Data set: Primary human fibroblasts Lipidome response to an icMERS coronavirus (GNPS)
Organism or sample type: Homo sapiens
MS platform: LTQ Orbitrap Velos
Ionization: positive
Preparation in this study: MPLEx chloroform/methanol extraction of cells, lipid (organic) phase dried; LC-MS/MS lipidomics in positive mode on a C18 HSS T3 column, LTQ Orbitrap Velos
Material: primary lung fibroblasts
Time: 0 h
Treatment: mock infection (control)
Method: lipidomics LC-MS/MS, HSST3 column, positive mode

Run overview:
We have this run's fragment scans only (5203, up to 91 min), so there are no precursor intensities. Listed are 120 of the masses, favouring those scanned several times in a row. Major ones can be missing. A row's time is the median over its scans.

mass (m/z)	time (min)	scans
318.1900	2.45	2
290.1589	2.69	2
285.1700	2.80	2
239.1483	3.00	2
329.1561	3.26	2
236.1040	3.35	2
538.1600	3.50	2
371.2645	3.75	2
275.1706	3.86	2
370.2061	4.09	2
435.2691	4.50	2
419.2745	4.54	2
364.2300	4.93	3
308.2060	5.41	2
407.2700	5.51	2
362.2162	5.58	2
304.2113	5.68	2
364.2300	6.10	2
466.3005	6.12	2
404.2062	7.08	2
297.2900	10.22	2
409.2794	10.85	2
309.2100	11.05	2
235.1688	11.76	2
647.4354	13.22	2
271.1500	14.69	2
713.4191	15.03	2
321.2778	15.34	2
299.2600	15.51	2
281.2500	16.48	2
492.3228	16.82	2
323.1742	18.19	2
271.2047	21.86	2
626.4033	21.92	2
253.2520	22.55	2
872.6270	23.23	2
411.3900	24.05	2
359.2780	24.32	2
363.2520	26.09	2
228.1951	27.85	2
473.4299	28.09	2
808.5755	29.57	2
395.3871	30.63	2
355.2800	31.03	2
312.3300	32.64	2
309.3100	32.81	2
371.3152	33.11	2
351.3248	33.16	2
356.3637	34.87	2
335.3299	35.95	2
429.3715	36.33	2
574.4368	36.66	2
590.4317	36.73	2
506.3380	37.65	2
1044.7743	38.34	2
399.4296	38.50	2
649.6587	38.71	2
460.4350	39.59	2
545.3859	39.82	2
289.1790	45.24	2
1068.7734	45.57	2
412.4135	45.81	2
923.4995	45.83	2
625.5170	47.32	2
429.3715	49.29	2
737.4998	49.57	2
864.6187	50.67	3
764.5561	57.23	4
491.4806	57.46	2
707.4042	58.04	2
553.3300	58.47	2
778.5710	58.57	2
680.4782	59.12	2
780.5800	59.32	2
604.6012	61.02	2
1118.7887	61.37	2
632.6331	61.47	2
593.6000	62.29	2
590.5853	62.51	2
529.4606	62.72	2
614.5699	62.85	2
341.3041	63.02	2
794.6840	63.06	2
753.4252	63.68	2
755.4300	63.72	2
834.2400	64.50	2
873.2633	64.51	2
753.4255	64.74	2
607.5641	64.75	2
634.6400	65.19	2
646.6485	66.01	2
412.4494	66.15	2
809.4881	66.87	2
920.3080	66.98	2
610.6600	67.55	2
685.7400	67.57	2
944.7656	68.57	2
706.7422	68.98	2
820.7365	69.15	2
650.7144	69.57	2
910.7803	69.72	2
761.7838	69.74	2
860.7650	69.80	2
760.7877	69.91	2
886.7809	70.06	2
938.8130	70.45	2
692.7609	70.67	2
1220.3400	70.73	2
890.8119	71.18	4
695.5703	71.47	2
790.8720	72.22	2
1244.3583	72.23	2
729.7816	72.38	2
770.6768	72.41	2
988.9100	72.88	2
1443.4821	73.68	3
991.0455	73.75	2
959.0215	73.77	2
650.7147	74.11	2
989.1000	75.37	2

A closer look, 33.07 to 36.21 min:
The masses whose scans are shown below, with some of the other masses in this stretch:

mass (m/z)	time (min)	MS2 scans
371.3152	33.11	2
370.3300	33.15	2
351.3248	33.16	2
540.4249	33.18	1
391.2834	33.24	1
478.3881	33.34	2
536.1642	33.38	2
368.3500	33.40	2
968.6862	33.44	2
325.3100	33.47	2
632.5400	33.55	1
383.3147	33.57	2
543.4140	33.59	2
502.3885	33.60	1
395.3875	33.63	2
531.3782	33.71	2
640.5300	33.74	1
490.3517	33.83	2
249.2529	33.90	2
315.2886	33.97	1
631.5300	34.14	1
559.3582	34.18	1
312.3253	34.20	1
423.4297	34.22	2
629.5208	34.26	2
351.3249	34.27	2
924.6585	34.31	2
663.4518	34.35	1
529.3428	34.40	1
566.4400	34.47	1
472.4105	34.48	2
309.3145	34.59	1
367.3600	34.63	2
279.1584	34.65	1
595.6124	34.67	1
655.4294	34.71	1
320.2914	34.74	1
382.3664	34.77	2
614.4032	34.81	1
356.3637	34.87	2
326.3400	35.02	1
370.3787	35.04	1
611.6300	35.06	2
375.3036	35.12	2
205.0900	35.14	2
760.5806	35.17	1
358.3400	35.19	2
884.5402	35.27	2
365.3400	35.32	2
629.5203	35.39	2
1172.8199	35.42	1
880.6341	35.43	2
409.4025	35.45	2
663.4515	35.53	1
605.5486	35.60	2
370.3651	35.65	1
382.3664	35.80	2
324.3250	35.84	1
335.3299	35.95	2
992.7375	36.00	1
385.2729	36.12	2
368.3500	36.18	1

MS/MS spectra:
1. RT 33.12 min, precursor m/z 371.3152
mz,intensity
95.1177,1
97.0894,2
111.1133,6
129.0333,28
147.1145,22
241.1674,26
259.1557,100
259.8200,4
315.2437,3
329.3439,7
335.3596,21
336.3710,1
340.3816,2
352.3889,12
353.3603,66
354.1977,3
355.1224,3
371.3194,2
Best ion formula, uncertain: C22H43O4+. This scan alone may not settle the call. Much of the strong signal is not assigned to this ion.

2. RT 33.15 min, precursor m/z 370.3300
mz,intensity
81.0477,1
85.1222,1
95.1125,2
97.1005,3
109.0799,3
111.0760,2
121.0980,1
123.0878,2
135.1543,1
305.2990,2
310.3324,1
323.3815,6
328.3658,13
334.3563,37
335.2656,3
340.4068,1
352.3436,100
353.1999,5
The ion is C22H44NO3+. This scan alone may not settle the call. Much of the strong signal is not assigned to this ion.

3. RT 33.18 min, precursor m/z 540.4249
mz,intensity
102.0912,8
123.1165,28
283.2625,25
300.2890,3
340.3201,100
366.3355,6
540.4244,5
C31H58NO6+; most likely C31H57NO6 as [M+H]+. No structure assigned. Class: Fatty Acyls.
Fragment ions: 102.0912 = C5H12NO+; 123.1165 = C9H15+; 283.2625 = C18H35O2+; 340.3201 = C21H42NO2+; 366.3355 = C23H44NO2+; 540.4244 = precursor
Structure candidates for C31H57NO6 [M+H]+, most likely first: CCCCCCCCCCCCCCCC(=O)OCCN1C(C)(C)CC(OC(=O)CCC(=O)O)CC1(C)C (in silico): 23%; something else: 77%

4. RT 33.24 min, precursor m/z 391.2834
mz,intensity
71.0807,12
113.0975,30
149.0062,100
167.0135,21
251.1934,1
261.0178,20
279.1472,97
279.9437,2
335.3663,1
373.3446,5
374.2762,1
Best ion formula, uncertain: C24H39O4+. This scan alone may not settle the call. Much of the strong signal is not assigned to this ion.

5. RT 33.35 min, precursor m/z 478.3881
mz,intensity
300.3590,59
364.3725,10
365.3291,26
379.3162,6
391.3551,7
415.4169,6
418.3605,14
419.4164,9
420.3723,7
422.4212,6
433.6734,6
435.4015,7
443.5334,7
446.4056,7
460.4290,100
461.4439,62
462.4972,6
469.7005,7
Best ion formula, uncertain: C29H52NO4+.

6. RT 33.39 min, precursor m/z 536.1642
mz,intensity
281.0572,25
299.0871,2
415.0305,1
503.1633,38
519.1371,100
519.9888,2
Likely siloxane background ion. This scan alone may not settle the call.

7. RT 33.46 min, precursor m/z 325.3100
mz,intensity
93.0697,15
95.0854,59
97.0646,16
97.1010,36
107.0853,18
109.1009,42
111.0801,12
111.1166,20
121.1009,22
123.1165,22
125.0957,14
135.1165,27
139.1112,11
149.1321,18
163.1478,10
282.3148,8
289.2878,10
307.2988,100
C21H41O2+; most likely C21H40O2 as [M+H]+. No structure assigned. Class: Fatty Acyls.
Fragment ions: 93.0697 = C7H9+; 95.0854 = C7H11+; 97.0646 = C6H9O+; 97.1010 = C7H13+; 107.0853 = C8H11+; 109.1009 = C8H13+; 111.0801 = C7H11O+; 111.1166 = C8H15+; 121.1009 = C9H13+; 123.1165 = C9H15+; 125.0957 = C8H13O+; 135.1165 = C10H15+; 139.1112 = C9H15O+; 149.1321 = C11H17+; 163.1478 = C12H19+; 289.2878 = C21H37+ (loss of 2 H2O); 307.2988 = C21H39O+ (loss of H2O)

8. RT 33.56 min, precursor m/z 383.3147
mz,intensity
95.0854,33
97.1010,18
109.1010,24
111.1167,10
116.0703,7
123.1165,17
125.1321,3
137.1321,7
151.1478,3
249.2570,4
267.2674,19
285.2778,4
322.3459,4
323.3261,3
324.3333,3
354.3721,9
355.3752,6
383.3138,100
Best ion formula, uncertain: C23H43O4+.
Fragment ions: 95.0854 = C7H11+; 97.1010 = C7H13+; 109.1010 = C8H13+; 111.1167 = C8H15+; 123.1165 = C9H15+; 125.1321 = C9H17+; 137.1321 = C10H17+; 151.1478 = C11H19+; 249.2570 = C18H33+; 267.2674 = C18H35O+; 285.2778 = C18H37O2+ (loss of C5H6O2); 383.3138 = precursor

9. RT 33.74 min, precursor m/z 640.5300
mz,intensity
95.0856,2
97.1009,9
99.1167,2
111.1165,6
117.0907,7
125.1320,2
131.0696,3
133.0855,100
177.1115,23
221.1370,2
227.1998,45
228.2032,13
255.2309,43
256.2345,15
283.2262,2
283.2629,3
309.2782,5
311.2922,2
Tentative formulas, best first: C41H70NO4+ 0.26. Small ions: 111.1165 C8H15+, 97.1009 C7H13+.

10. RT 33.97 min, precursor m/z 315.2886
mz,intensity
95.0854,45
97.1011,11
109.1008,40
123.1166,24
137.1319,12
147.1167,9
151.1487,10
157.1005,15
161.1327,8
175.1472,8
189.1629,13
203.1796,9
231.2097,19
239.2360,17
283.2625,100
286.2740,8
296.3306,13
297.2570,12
C19H39O3+; most likely C19H38O3 as [M+H]+. No structure assigned.
Fragment ions: 95.0854 = C7H11+; 97.1011 = C7H13+; 109.1008 = C8H13+; 123.1166 = C9H15+; 137.1319 = C10H17+; 147.1167 = C11H15+; 151.1487 = C11H19+; 161.1327 = C12H17+; 231.2097 = C17H27+; 239.2360 = C16H31O+ (loss of C3H8O2); 283.2625 = C18H35O2+ (loss of CH4O)
Structure candidates for C19H38O3 [M+H]+, most likely first: 2-methoxyethyl hexadecanoate, CCCCCCCCCCCCCCCC(=O)OCCOC: 22%; something else: 78%

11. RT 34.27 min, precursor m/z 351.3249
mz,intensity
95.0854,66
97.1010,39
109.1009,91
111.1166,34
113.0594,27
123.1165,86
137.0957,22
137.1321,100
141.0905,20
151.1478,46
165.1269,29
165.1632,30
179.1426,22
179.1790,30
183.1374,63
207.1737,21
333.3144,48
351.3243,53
The ion is C23H43O2+.
Fragment ions: 95.0854 = C7H11+; 97.1010 = C7H13+; 109.1009 = C8H13+; 111.1166 = C8H15+; 113.0594 = C6H9O2+; 123.1165 = C9H15+; 137.0957 = C9H13O+; 137.1321 = C10H17+; 141.0905 = C8H13O2+; 151.1478 = C11H19+; 165.1269 = C11H17O+; 165.1632 = C12H21+; 179.1426 = C12H19O+; 179.1790 = C13H23+; 183.1374 = C11H19O2+; 207.1737 = C14H23O+; 333.3144 = C23H41O+ (loss of H2O); 351.3243 = precursor

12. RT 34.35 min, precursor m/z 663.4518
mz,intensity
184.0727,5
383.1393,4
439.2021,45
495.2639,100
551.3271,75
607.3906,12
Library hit: Tris(2,4-di-tert-butylphenyl)phosphate; C42H63O4P; [M+H]+; CC(C)(C)c1ccc(OP(=O)(Oc2ccc(C(C)(C)C)cc2C(C)(C)C)Oc2ccc(C(C)(C)C)cc2C(C)(C)C)c(C(C)(C)C)c1. Class: Organic acids and derivatives > Organic phosphoric acids and derivatives.
Fragment ions: 383.1393 = C22H24O4P+; 439.2021 = C26H32O4P+; 495.2639 = C30H40O4P+; 551.3271 = C34H48O4P+; 607.3906 = C38H56O4P+ (loss of C4H8)

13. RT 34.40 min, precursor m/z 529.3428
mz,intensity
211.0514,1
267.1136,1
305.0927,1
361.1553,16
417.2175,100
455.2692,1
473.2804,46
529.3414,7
Best ion formula, uncertain: C32H50O4P+.
Fragment ions: 361.1553 = C20H26O4P+; 417.2175 = C24H34O4P+; 473.2804 = C28H42O4P+ (loss of C4H8); 529.3414 = precursor

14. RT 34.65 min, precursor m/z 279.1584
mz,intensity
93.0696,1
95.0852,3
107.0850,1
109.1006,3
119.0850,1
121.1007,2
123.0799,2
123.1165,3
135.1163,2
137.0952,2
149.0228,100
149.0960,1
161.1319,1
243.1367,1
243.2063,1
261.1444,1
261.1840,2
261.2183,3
Tentative: Dibutyl phthalate (C16H22O4, [M+H]+), CCCCOC(=O)c1ccccc1C(=O)OCCCC, or a close isomer. Class: Benzenoids > Benzene and substituted derivatives.
Fragment ions: 95.0852 = C7H11+; 109.1006 = C8H13+; 119.0850 = C9H11+; 121.1007 = C9H13+; 123.0799 = C8H11O+; 123.1165 = C9H15+; 135.1163 = C10H15+; 137.0952 = C9H13O+; 149.0228 = C8H5O3+; 161.1319 = C12H17+

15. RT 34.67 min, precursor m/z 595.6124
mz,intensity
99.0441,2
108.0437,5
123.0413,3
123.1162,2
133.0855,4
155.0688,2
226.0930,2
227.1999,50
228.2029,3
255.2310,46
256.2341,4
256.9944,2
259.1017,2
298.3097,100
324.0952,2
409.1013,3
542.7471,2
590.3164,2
The ion is C38H79N2O2+.
Fragment ions: 227.1999 = C14H27O2+; 255.2310 = C16H31O2+; 298.3097 = C19H40NO+

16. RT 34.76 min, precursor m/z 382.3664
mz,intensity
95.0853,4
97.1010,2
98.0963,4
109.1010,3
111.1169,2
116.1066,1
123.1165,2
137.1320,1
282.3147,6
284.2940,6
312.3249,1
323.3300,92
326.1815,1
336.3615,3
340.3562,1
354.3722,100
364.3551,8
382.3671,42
C24H48NO2+; most likely C24H47NO2 as [M+H]+. No structure assigned.
Fragment ions: 98.0963 = C6H12N+; 282.3147 = C19H40N+; 284.2940 = C18H38NO+ (loss of C6H10O); 323.3300 = C22H43O+ (loss of C2H5NO); 354.3722 = C23H48NO+ (loss of CO); 364.3551 = C24H46NO+ (loss of H2O); 382.3671 = precursor

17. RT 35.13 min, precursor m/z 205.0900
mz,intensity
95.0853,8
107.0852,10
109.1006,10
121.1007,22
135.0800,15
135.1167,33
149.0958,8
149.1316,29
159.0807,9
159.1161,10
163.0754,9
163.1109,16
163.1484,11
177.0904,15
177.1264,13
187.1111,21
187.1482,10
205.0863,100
Small ions: 159.1161 C12H15+, 109.1006 C8H13+, 95.0853 C7H11+.

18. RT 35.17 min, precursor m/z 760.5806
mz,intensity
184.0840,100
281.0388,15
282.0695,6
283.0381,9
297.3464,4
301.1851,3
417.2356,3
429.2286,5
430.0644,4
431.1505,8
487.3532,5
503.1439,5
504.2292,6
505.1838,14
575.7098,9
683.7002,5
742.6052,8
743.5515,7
Best ion formula, uncertain: C42H83NO8P+. This scan alone may not settle the call. Much of the strong signal is not assigned to this ion.

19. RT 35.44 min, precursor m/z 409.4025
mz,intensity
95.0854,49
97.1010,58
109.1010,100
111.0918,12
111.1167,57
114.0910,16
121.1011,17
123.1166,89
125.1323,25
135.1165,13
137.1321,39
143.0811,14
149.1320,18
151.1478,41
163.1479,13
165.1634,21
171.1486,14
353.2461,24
C27H53O2+; most likely C27H52O2 as [M+H]+. No structure assigned.
Fragment ions: 95.0854 = C7H11+; 97.1010 = C7H13+; 109.1010 = C8H13+; 111.1167 = C8H15+; 121.1011 = C9H13+; 123.1166 = C9H15+; 125.1323 = C9H17+; 135.1165 = C10H15+; 137.1321 = C10H17+; 149.1320 = C11H17+; 151.1478 = C11H19+; 163.1479 = C12H19+; 165.1634 = C12H21+

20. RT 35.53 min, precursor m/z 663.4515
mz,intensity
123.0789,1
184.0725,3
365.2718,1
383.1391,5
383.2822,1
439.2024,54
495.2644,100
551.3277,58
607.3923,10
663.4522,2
[M+H]+ of Tris(2,4-di-tert-butylphenyl)phosphate (C42H63O4P); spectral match. CC(C)(C)c1ccc(OP(=O)(Oc2ccc(C(C)(C)C)cc2C(C)(C)C)Oc2ccc(C(C)(C)C)cc2C(C)(C)C)c(C(C)(C)C)c1. Compound class: Organic acids and derivatives > Organic phosphoric acids and derivatives.
Fragment ions: 383.1391 = C22H24O4P+; 439.2024 = C26H32O4P+; 495.2644 = C30H40O4P+; 551.3277 = C34H48O4P+; 607.3923 = C38H56O4P+ (loss of C4H8); 663.4522 = precursor

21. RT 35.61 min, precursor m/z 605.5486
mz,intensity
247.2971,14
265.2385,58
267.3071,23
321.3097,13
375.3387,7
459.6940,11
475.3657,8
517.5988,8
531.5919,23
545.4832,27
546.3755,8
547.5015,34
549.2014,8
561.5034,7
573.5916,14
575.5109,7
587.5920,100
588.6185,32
The ion is C39H73O4+. This scan alone may not settle the call. Much of the strong signal is not assigned to this ion.

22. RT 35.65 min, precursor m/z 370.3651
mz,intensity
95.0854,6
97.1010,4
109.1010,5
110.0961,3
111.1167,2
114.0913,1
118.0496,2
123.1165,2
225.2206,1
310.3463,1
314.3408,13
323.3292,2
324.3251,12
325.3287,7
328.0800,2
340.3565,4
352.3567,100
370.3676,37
Ion C23H48NO2+; neutral C23H47NO2, RDBE 1; structure open.
Fragment ions: 95.0854 = C7H11+; 109.1010 = C8H13+; 314.3408 = C20H44NO+ (loss of C3H4O); 324.3251 = C21H42NO+ (loss of C2H6O); 352.3567 = C23H46NO+ (loss of H2O); 370.3676 = precursor

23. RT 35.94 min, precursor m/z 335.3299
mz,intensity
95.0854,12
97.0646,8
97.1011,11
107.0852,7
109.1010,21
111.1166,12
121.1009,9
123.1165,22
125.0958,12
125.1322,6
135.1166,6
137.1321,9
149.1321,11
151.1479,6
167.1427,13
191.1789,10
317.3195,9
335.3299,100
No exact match. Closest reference: Lactobacillic acid, CCCCCCC1CC1CCCCCCCCCC(=O)O ([M+H-H2O]+ 279.2682), shifted by +56.0626 (+C4H8). Ion formula C23H43O+. The link is tentative.
Fragment ions: 95.0854 = C7H11+; 97.0646 = C6H9O+; 97.1011 = C7H13+; 107.0852 = C8H11+; 109.1010 = C8H13+; 111.1166 = C8H15+; 121.1009 = C9H13+; 123.1165 = C9H15+; 125.0958 = C8H13O+; 125.1322 = C9H17+; 135.1166 = C10H15+; 137.1321 = C10H17+; 149.1321 = C11H17+; 151.1479 = C11H19+; 167.1427 = C11H19O+; 191.1789 = C14H23+; 317.3195 = C23H41+ (loss of H2O); 335.3299 = precursor

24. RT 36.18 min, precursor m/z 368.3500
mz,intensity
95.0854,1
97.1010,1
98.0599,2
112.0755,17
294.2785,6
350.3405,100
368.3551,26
C23H46NO2+; most likely C23H45NO2 as [M+H]+. No structure assigned.
Fragment ions: 112.0755 = C6H10NO+; 294.2785 = C19H36NO+ (loss of C4H10O); 350.3405 = C23H44NO+ (loss of H2O); 368.3551 = precursor
Structure candidates for C23H45NO2 [M+H]+, most likely first: CCCCCCCCCCCCCCCCCCNC(=O)CCC(C)=O (in silico): 10%; N-(3-hydroxypropyl)-3,7,11,15-tetramethylhexadec-2-enamide, CC(=CC(=O)NCCCO)CCCC(C)CCCC(C)CCCC(C)C: 4%; something else: 86%

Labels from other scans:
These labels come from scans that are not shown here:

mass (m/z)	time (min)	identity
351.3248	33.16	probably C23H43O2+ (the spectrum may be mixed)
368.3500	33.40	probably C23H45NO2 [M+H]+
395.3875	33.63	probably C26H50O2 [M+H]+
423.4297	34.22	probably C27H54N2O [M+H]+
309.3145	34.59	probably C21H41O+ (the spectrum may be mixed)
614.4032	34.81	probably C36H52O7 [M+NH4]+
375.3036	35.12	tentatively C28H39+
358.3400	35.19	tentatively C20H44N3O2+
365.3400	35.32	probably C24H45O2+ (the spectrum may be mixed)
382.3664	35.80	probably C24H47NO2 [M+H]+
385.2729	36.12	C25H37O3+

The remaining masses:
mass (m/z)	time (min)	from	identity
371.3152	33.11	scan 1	tentatively C22H43O4+ (the spectrum may be mixed)
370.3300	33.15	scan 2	probably C22H44NO3+ (the spectrum may be mixed)
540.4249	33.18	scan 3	probably C31H57NO6 [M+H]+
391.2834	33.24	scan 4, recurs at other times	tentatively C24H39O4+ (the spectrum may be mixed) (perhaps background, or a peak's tail)
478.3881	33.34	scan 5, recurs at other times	tentatively C29H52NO4+ (perhaps background, or a peak's tail)
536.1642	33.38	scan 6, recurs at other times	probably a siloxane background ion (perhaps background, or a peak's tail)
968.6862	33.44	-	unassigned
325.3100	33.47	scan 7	probably C21H40O2 [M+H]+
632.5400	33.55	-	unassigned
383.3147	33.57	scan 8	tentatively C23H43O4+
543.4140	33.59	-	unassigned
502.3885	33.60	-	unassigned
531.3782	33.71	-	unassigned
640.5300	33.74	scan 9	unassigned
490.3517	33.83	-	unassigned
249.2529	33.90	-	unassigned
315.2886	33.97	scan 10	probably C19H38O3 [M+H]+
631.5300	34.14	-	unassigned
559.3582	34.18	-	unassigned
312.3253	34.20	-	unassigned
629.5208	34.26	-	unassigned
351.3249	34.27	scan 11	C23H43O2+
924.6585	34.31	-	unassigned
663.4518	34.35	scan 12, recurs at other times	putatively Tris(2,4-di-tert-butylphenyl)phosphate, C42H63O4P [M+H]+, usually a lab contaminant (perhaps background, or a peak's tail)
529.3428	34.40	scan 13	tentatively C32H50O4P+
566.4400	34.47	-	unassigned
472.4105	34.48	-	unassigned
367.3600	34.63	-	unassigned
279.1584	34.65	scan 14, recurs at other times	tentatively Dibutyl phthalate or an isomer, C16H22O4 [M+H]+, usually a lab contaminant (perhaps background, or a peak's tail)
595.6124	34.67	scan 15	C38H79N2O2+
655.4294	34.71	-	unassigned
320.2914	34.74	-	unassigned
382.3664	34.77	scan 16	probably C24H47NO2 [M+H]+
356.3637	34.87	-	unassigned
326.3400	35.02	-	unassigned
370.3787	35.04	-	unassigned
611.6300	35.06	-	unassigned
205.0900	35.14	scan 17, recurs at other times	unassigned (perhaps background, or a peak's tail)
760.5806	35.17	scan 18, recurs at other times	tentatively C42H83NO8P+ (the spectrum may be mixed) (perhaps background, or a peak's tail)
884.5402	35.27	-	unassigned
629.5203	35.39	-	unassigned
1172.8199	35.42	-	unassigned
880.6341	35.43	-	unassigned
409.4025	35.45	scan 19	probably C27H52O2 [M+H]+
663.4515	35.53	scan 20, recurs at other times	putatively Tris(2,4-di-tert-butylphenyl)phosphate, C42H63O4P [M+H]+, usually a lab contaminant (perhaps background, or a peak's tail)
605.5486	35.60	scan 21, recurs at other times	probably C39H73O4+ (the spectrum may be mixed) (perhaps background, or a peak's tail)
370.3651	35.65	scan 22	C23H48NO2+
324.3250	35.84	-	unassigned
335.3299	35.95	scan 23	C23H43O+
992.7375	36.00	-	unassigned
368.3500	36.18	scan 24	probably C23H45NO2 [M+H]+